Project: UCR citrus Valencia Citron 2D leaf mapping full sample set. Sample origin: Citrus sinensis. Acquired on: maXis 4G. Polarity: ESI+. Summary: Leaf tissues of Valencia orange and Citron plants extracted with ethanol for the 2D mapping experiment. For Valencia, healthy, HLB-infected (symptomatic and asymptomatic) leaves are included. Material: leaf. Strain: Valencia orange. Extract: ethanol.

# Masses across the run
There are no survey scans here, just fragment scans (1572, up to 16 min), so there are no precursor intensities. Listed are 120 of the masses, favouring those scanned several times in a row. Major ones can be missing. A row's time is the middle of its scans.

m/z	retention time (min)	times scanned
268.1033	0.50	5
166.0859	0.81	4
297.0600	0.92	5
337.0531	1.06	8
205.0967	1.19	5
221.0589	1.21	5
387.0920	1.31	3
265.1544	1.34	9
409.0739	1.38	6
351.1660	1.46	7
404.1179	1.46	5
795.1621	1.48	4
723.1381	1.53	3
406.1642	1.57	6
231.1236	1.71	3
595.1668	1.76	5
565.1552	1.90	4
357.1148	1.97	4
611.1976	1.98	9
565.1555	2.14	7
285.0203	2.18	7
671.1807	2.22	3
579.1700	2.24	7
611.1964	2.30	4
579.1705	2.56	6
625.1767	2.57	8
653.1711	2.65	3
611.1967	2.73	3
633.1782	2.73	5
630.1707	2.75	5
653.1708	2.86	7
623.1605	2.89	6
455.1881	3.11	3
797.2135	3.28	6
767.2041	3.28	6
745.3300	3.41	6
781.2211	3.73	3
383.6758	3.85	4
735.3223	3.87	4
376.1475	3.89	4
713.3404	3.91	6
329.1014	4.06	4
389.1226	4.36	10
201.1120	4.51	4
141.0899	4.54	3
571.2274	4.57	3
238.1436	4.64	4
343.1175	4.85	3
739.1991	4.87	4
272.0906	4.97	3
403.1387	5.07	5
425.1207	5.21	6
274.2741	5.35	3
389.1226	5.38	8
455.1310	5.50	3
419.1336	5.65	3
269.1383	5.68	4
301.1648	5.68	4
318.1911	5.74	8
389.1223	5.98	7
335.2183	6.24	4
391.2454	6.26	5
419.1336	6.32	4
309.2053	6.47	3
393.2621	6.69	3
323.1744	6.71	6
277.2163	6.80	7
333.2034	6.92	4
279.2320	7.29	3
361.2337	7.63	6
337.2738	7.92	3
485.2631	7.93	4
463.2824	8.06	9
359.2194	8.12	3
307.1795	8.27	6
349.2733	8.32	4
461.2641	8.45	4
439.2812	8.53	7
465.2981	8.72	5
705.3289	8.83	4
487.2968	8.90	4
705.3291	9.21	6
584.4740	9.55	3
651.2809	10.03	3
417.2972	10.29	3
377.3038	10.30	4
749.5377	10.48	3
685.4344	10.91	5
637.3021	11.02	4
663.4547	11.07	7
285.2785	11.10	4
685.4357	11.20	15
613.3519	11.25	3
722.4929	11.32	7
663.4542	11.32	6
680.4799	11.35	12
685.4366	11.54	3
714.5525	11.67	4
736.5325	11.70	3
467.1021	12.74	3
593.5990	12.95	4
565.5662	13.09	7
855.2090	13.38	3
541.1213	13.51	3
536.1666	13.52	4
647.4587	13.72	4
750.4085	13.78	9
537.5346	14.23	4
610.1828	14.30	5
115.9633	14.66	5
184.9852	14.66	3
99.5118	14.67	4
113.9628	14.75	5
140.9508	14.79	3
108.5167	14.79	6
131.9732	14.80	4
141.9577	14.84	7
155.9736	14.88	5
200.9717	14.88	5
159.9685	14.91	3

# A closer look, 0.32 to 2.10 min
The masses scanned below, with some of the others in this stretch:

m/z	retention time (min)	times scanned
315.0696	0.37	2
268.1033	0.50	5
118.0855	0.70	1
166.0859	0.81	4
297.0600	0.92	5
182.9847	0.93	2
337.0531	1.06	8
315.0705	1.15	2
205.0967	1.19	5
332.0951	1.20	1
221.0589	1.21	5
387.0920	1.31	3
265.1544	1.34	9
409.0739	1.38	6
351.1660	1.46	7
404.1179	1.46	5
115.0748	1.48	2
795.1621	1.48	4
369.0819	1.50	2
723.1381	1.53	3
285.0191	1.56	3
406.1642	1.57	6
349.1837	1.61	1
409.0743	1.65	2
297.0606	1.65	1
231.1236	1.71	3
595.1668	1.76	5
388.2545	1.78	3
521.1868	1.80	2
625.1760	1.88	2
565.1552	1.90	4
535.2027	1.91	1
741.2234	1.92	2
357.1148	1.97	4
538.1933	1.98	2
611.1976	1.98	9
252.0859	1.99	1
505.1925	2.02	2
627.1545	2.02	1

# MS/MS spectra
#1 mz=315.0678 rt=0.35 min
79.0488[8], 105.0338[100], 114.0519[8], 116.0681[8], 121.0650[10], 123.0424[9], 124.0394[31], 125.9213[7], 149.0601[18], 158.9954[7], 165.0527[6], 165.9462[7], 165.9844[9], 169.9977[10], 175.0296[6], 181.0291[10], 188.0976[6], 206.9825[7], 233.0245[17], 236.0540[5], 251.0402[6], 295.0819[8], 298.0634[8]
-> Candidate ion formulas, none certain: C12H16ClN4O2S+ 0.13.

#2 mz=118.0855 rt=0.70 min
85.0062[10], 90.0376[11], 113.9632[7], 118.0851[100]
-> Tentative composition C5H12NO2+.

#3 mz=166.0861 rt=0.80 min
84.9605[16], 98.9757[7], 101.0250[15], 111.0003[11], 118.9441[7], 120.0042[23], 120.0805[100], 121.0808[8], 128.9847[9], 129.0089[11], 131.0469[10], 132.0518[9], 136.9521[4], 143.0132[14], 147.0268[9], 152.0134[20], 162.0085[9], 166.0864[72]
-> Ion C9H12NO2+, likely [M+H]+ of C9H11NO2; structure open. Estimated probability 0.92.
Ranked candidates for C9H11NO2 [M+H]+: Phenylalanine, NC(Cc1ccccc1)C(=O)O: 0.39; none of these: 0.61
Peaks: m/z 166.0864 C9H12NO2+ precursor; m/z 120.0805 C8H10N+ (loss of CH2O2)

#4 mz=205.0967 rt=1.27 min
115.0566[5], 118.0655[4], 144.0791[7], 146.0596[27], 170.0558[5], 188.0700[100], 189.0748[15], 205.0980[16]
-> Likely Tryptophan, NC(Cc1c[nH]c2ccccc12)C(=O)O (C11H12N2O2, [M+H]+). Estimated probability 0.84. Likely class: Indoles and derivatives.
Ranked candidates for C11H12N2O2 [M+H]+: Tryptophan, NC(Cc1c[nH]c2ccccc12)C(=O)O: 0.84; none of these: 0.16
Peaks: m/z 205.0980 C11H13N2O2+ precursor; m/z 188.0700 C11H10NO2+ (loss of NH3); m/z 146.0596 C9H8NO+ (loss of C2H5NO); m/z 144.0791 C10H10N+ (loss of CH3NO2); m/z 118.0655 C8H8N+ (*c1c[nH]c2ccccc12)

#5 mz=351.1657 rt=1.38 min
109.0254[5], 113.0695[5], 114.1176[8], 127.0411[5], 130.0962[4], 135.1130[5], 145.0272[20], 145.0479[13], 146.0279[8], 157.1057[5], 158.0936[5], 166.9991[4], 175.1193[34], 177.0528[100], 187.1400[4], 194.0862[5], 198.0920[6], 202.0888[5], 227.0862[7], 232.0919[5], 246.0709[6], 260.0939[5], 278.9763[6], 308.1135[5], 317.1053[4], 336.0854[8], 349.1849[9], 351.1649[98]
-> Ion C16H23N4O5+, likely [M+H]+ of C16H22N4O5; structure open. Estimated probability 0.91. Likely class: Carboxylic acids and derivatives.
Ranked candidates for C16H22N4O5 [M+H]+: COc1cc(C=CC(=O)NC(CCCNC(=N)N)C(=O)O)ccc1O (in silico): 0.16; COc1ccc(C=CC(=O)NC(CCCN=C(N)N)C(=O)O)cc1O: 0.04; COc1cc(C=CC(=O)OC(=O)C(N)CCCN=C(N)N)ccc1O: 0.03; none of these: 0.77
Peaks: m/z 351.1649 C16H23N4O5+ precursor; m/z 232.0919 C8H14N3O5+; m/z 198.0920 C13H12NO+; m/z 175.1193 C6H15N4O2+; m/z 145.0272 C9H5O2+; m/z 135.1130 C5H15N2O2+; m/z 130.0962 C5H12N3O+; m/z 113.0695 C5H9N2O+

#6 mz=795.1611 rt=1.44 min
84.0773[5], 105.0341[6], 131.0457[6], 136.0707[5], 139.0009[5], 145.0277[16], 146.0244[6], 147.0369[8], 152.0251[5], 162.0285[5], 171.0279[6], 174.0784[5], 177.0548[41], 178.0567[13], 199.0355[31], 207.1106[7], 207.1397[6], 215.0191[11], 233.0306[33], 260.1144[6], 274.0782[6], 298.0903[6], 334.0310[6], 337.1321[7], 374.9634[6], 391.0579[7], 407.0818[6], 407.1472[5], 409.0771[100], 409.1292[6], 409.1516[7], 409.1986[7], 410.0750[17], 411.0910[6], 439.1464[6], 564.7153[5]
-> Composition C32H36NaO22+; not identified further. Estimated probability 0.97. Likely class: Organooxygen compounds.
Peaks: m/z 439.1464 C17H27O13+; m/z 409.0771 C18H17O11+; m/z 215.0191 C8H7O7+; m/z 199.0355 C10H8NaO3+; m/z 177.0548 C10H9O3+; m/z 171.0279 C7H7O5+; m/z 145.0277 C9H5O2+; m/z 131.0457 C7H8NaO+; m/z 105.0341 C7H5O+

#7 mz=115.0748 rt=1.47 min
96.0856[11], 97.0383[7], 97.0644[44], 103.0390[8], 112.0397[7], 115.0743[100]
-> Ion C6H11O2+, likely [M+H]+ of C6H10O2; structure open. Estimated probability 0.92.
Ranked candidates for C6H10O2 [M+H]+: Gamma-Caprolactone, CCC1CCC(=O)O1: 0.30; none of these: 0.70
Peaks: m/z 115.0743 C6H11O2+ precursor; m/z 97.0644 C6H9O+ (loss of H2O)

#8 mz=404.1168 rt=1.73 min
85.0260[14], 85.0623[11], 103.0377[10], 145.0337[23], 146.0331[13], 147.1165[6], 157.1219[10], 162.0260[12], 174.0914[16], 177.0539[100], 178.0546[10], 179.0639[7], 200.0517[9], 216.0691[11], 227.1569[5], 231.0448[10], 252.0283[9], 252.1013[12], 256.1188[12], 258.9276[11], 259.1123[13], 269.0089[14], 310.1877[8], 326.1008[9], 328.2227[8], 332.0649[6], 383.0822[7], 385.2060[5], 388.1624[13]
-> Likely O-Feruloylgalactaric acid, COc1cc(C=CC(=O)OC(C(=O)O)C(O)C(O)C(O)C(=O)O)ccc1O (C16H18O11, [M+NH4]+). This scan alone may not settle the call. Estimated probability 0.76.
Ranked candidates for C16H18O11 [M+NH4]+: O-Feruloylgalactaric acid, COc1cc(C=CC(=O)OC(C(=O)O)C(O)C(O)C(O)C(=O)O)ccc1O: 0.76; none of these: 0.24
Peaks: m/z 256.1188 C12H18NO5+; m/z 216.0691 C5H14NO8+; m/z 177.0539 C10H9O3+ feruloyl acylium; m/z 174.0914 C11H12NO+; m/z 157.1219 C9H17O2+; m/z 147.1165 C11H15+; m/z 103.0377 C4H7O3+

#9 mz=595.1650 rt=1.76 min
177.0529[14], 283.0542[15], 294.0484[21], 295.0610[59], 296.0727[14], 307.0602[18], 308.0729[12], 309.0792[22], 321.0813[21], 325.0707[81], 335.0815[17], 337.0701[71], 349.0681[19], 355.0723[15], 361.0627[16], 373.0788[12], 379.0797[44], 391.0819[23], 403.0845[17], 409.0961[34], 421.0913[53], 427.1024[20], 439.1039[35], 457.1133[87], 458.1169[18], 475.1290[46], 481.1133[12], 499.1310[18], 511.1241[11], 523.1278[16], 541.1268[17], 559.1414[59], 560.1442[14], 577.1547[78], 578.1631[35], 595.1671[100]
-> Level 3: C27H30O15 | [M+H]+ | Vicenin 2 or isomer | O=c1cc(-c2ccc(O)cc2)oc2c(C3OC(CO)C(O)C(O)C3O)c(O)c(C3OC(CO)C(O)C(O)C3O)c(O)c12.
Peaks: m/z 595.1671 C27H31O15+ precursor; m/z 577.1547 C27H29O14+ (loss of H2O); m/z 559.1414 C27H27O13+ (loss of 2 H2O); m/z 511.1241 C26H23O11+; m/z 457.1133 C23H21O10+; m/z 439.1039 C16H23O14+; m/z 427.1024 C22H19O9+; m/z 409.0961 C15H21O13+; m/z 403.0845 C16H19O12+; m/z 337.0701 C19H13O6+; m/z 325.0707 C18H13O6+; m/z 321.0813 C12H17O10+; m/z 309.0792 C11H17O10+; m/z 307.0602 C18H11O5+; m/z 295.0610 C17H11O5+

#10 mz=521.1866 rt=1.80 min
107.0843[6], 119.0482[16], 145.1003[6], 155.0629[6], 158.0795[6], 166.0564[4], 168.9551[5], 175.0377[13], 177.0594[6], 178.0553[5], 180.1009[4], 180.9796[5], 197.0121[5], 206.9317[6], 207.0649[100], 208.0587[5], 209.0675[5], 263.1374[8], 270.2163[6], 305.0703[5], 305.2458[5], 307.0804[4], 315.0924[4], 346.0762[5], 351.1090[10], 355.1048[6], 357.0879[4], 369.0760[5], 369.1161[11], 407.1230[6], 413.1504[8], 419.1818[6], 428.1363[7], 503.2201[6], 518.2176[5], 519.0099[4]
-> Tentative composition C22H33O14+. Estimated probability 0.89.
Peaks: m/z 369.1161 C17H21O9+; m/z 315.0924 C10H19O11+; m/z 305.0703 C8H17O12+; m/z 207.0649 C11H11O4+; m/z 175.0377 C10H7O3+; m/z 145.1003 C11H13+; m/z 119.0482 C8H7O+; m/z 107.0843 C8H11+

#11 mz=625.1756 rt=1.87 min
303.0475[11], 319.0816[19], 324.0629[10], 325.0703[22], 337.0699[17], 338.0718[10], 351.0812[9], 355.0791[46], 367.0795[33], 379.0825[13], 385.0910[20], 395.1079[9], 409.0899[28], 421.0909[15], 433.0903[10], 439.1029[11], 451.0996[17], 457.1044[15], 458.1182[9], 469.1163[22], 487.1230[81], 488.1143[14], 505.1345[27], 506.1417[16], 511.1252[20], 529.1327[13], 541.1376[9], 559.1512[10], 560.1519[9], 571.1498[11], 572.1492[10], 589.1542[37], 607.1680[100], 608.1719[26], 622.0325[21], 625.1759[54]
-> Composition C28H33O16+; not identified further. Estimated probability 1.00.
Peaks: m/z 625.1759 C28H33O16+ precursor; m/z 607.1680 C28H31O15+ (loss of H2O); m/z 589.1542 C28H29O14+ (loss of 2 H2O); m/z 529.1327 C26H25O12+; m/z 505.1345 C24H25O12+; m/z 487.1230 C24H23O11+; m/z 469.1163 C17H25O15+; m/z 385.0910 C20H17O8+; m/z 367.0795 C20H15O7+; m/z 355.0791 C19H15O7+; m/z 337.0699 C19H13O6+; m/z 325.0703 C18H13O6+; m/z 319.0816 C16H15O7+; m/z 303.0475 C15H11O7+

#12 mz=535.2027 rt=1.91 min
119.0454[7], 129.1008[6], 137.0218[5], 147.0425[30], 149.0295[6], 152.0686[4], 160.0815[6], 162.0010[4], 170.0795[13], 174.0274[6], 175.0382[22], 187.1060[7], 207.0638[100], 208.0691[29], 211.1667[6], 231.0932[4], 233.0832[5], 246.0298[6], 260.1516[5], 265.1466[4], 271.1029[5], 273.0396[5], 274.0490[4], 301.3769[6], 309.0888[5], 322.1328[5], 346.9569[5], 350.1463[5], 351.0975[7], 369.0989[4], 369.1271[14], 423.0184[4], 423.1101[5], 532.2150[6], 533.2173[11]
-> Composition C23H35O14+; not identified further. Estimated probability 0.97.
Peaks: m/z 423.1101 C16H23O13+; m/z 369.0989 C13H21O12+; m/z 273.0396 C14H9O6+; m/z 271.1029 C9H19O9+; m/z 207.0638 C11H11O4+; m/z 175.0382 C10H7O3+; m/z 147.0425 C9H7O2+; m/z 137.0218 C7H5O3+

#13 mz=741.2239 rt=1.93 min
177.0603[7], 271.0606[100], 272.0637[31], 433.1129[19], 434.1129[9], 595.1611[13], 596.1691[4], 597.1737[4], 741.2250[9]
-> Ion C33H41O19+, likely [M+H]+ of C33H40O19; structure open. Estimated probability 0.83.
Peaks: m/z 741.2250 C33H41O19+ precursor; m/z 595.1611 C27H31O15+; m/z 433.1129 C21H21O10+; m/z 271.0606 C15H11O5+

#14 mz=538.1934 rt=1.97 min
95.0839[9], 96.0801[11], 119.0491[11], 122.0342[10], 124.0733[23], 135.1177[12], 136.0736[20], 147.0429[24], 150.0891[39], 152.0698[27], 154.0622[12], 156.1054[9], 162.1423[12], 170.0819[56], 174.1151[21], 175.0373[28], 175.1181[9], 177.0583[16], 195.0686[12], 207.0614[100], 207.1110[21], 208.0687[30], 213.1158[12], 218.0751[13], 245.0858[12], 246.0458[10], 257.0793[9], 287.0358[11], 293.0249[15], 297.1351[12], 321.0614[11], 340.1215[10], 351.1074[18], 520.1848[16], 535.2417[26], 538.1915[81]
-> Fragments with one fitting formula: 135.1177 C10H15+.

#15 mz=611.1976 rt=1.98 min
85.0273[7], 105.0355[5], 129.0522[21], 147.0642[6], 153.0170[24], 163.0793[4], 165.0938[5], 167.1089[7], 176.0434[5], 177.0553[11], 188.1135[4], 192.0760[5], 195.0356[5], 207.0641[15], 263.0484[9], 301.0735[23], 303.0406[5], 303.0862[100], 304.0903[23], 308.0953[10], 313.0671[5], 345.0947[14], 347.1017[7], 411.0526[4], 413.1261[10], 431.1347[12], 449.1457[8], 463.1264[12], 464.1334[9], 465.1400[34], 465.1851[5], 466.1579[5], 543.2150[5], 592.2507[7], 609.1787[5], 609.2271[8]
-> Tentatively Hesperidin, COc1ccc(C2CC(=O)c3c(O)cc(OC4OC(COC5OC(C)C(O)C(O)C5O)C(O)C(O)C4O)cc3O2)cc1O or a related isomer (C28H34O15, [M+H]+). Estimated probability 0.64. Likely class: Flavonoids.
Peaks: m/z 465.1400 C22H25O11+; m/z 449.1457 C22H25O10+; m/z 431.1347 C22H23O9+; m/z 413.1261 C15H25O13+; m/z 411.0526 C17H15O12+; m/z 345.0947 C18H17O7+; m/z 313.0671 C17H13O6+; m/z 303.0862 C16H15O6+; m/z 301.0735 C9H17O11+; m/z 207.0641 C11H11O4+; m/z 177.0553 C10H9O3+; m/z 153.0170 C7H5O4+; m/z 147.0642 C6H11O4+; m/z 85.0273 C4H5O2+

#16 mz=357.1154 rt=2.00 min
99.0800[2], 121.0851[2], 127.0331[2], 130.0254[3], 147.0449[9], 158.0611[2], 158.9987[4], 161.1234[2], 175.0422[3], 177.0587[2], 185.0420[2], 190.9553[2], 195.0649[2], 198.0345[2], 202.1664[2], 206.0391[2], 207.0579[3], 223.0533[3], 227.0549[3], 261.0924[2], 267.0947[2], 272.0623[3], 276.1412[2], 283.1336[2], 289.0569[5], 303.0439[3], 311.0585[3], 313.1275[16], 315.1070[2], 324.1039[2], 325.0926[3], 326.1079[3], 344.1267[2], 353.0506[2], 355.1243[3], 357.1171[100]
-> Fragments with one fitting formula: 121.0851 C5H13O3+.

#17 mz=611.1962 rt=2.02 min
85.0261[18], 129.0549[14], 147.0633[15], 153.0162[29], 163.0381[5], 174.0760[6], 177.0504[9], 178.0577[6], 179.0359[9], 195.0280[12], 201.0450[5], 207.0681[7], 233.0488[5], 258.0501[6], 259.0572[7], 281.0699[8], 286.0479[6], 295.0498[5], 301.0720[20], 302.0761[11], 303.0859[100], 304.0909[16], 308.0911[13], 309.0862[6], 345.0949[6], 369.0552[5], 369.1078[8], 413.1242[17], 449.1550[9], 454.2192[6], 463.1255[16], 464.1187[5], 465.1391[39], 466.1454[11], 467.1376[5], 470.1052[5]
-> Likely Neohesperidin, COc1ccc(C2CC(=O)c3c(O)cc(OC4OC(CO)C(O)C(O)C4OC4OC(C)C(O)C(O)C4O)cc3O2)cc1O or a close isomer (C28H34O15, [M+H]+). Estimated probability 0.87.
Peaks: m/z 467.1376 C18H27O14+; m/z 465.1391 C22H25O11+; m/z 463.1255 C22H23O11+; m/z 449.1550 C26H25O7+; m/z 413.1242 C22H21O8+; m/z 345.0949 C18H17O7+; m/z 303.0859 C16H15O6+; m/z 301.0720 C16H13O6+; m/z 259.0572 C14H11O5+; m/z 195.0280 C9H7O5+; m/z 163.0381 C9H7O3+; m/z 129.0549 C6H9O3+

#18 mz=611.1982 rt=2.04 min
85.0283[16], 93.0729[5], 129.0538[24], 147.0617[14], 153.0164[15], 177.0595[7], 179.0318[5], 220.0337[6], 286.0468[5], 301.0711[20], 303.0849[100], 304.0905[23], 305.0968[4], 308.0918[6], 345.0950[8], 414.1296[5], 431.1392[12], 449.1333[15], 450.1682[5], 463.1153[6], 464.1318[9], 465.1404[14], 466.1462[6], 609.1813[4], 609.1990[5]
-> Tentatively Hesperidin, COc1ccc(C2CC(=O)c3c(O)cc(OC4OC(COC5OC(C)C(O)C(O)C5O)C(O)C(O)C4O)cc3O2)cc1O or a related isomer (C28H34O15, [M+H]+). Estimated probability 0.64.
Peaks: m/z 465.1404 C22H25O11+; m/z 431.1392 C15H27O14+; m/z 345.0950 C18H17O7+; m/z 305.0968 C23H13O+; m/z 303.0849 C16H15O6+; m/z 301.0711 C16H13O6+; m/z 153.0164 C7H5O4+; m/z 129.0538 C6H9O3+; m/z 85.0283 C4H5O2+

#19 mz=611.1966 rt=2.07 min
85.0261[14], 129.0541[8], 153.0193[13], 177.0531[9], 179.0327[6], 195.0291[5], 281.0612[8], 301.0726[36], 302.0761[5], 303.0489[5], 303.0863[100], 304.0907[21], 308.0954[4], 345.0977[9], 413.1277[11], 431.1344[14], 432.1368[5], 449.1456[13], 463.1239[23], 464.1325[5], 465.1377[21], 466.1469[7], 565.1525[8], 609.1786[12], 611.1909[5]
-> Tentatively Hesperidin, COc1ccc(C2CC(=O)c3c(O)cc(OC4OC(COC5OC(C)C(O)C(O)C5O)C(O)C(O)C4O)cc3O2)cc1O or a related isomer (C28H34O15, [M+H]+). Estimated probability 0.65. Likely class: Flavonoids.
Peaks: m/z 611.1909 C28H35O15+ precursor; m/z 565.1525 C26H29O14+ (loss of C2H6O); m/z 465.1377 C22H25O11+; m/z 463.1239 C22H23O11+; m/z 449.1456 C22H25O10+; m/z 431.1344 C22H23O9+; m/z 413.1277 C15H25O13+; m/z 345.0977 C18H17O7+; m/z 303.0863 C16H15O6+; m/z 303.0489 C15H11O7+; m/z 195.0291 C9H7O5+; m/z 179.0327 C9H7O4+; m/z 177.0531 C10H9O3+; m/z 129.0541 C6H9O3+

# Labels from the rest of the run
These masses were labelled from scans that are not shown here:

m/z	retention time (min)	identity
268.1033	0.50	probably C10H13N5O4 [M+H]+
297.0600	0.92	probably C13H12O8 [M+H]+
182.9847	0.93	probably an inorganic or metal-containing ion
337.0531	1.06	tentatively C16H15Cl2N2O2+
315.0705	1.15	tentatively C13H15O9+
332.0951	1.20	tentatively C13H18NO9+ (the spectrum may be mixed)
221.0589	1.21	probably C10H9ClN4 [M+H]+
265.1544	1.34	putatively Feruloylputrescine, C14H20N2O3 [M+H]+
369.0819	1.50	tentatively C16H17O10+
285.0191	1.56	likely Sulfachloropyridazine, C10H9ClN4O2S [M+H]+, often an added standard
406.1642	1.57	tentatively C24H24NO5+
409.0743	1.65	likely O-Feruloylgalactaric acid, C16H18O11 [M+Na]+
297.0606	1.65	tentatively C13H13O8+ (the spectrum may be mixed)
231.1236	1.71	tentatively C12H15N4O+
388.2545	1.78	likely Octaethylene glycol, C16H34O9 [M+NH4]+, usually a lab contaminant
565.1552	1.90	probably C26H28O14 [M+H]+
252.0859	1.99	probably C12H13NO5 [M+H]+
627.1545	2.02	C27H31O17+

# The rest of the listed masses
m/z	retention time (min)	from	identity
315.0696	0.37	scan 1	unknown
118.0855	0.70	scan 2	tentatively C5H12NO2+
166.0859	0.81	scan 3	probably C9H11NO2 [M+H]+
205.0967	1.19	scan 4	likely Tryptophan, C11H12N2O2 [M+H]+
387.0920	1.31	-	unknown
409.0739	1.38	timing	probably [M+Na]+ of the molecule that gives 404.1179 (likely O-Feruloylgalactaric acid)
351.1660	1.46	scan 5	probably C16H22N4O5 [M+H]+
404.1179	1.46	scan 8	likely O-Feruloylgalactaric acid, C16H18O11 [M+NH4]+
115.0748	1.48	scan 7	probably C6H10O2 [M+H]+
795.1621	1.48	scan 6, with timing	probably [2M+Na]+ of the molecule that gives 404.1179 (likely O-Feruloylgalactaric acid)
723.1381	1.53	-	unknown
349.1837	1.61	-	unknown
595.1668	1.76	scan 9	tentatively Vicenin 2 or an isomer, C27H30O15 [M+H]+
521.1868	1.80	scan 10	tentatively C22H33O14+
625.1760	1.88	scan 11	C28H33O16+
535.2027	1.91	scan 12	C23H35O14+
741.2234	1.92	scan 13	probably C33H40O19 [M+H]+
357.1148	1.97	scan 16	unknown
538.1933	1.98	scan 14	unknown
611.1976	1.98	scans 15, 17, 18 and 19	likely Neohesperidin or an isomer, C28H34O15 [M+H]+
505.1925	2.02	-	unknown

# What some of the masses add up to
- At 1.46 min, 3 masses probably come from one molecule, likely O-Feruloylgalactaric acid (C16H18O11): 404.1179 [M+NH4]+, 409.0739 [M+Na]+ and 795.1621 [2M+Na]+.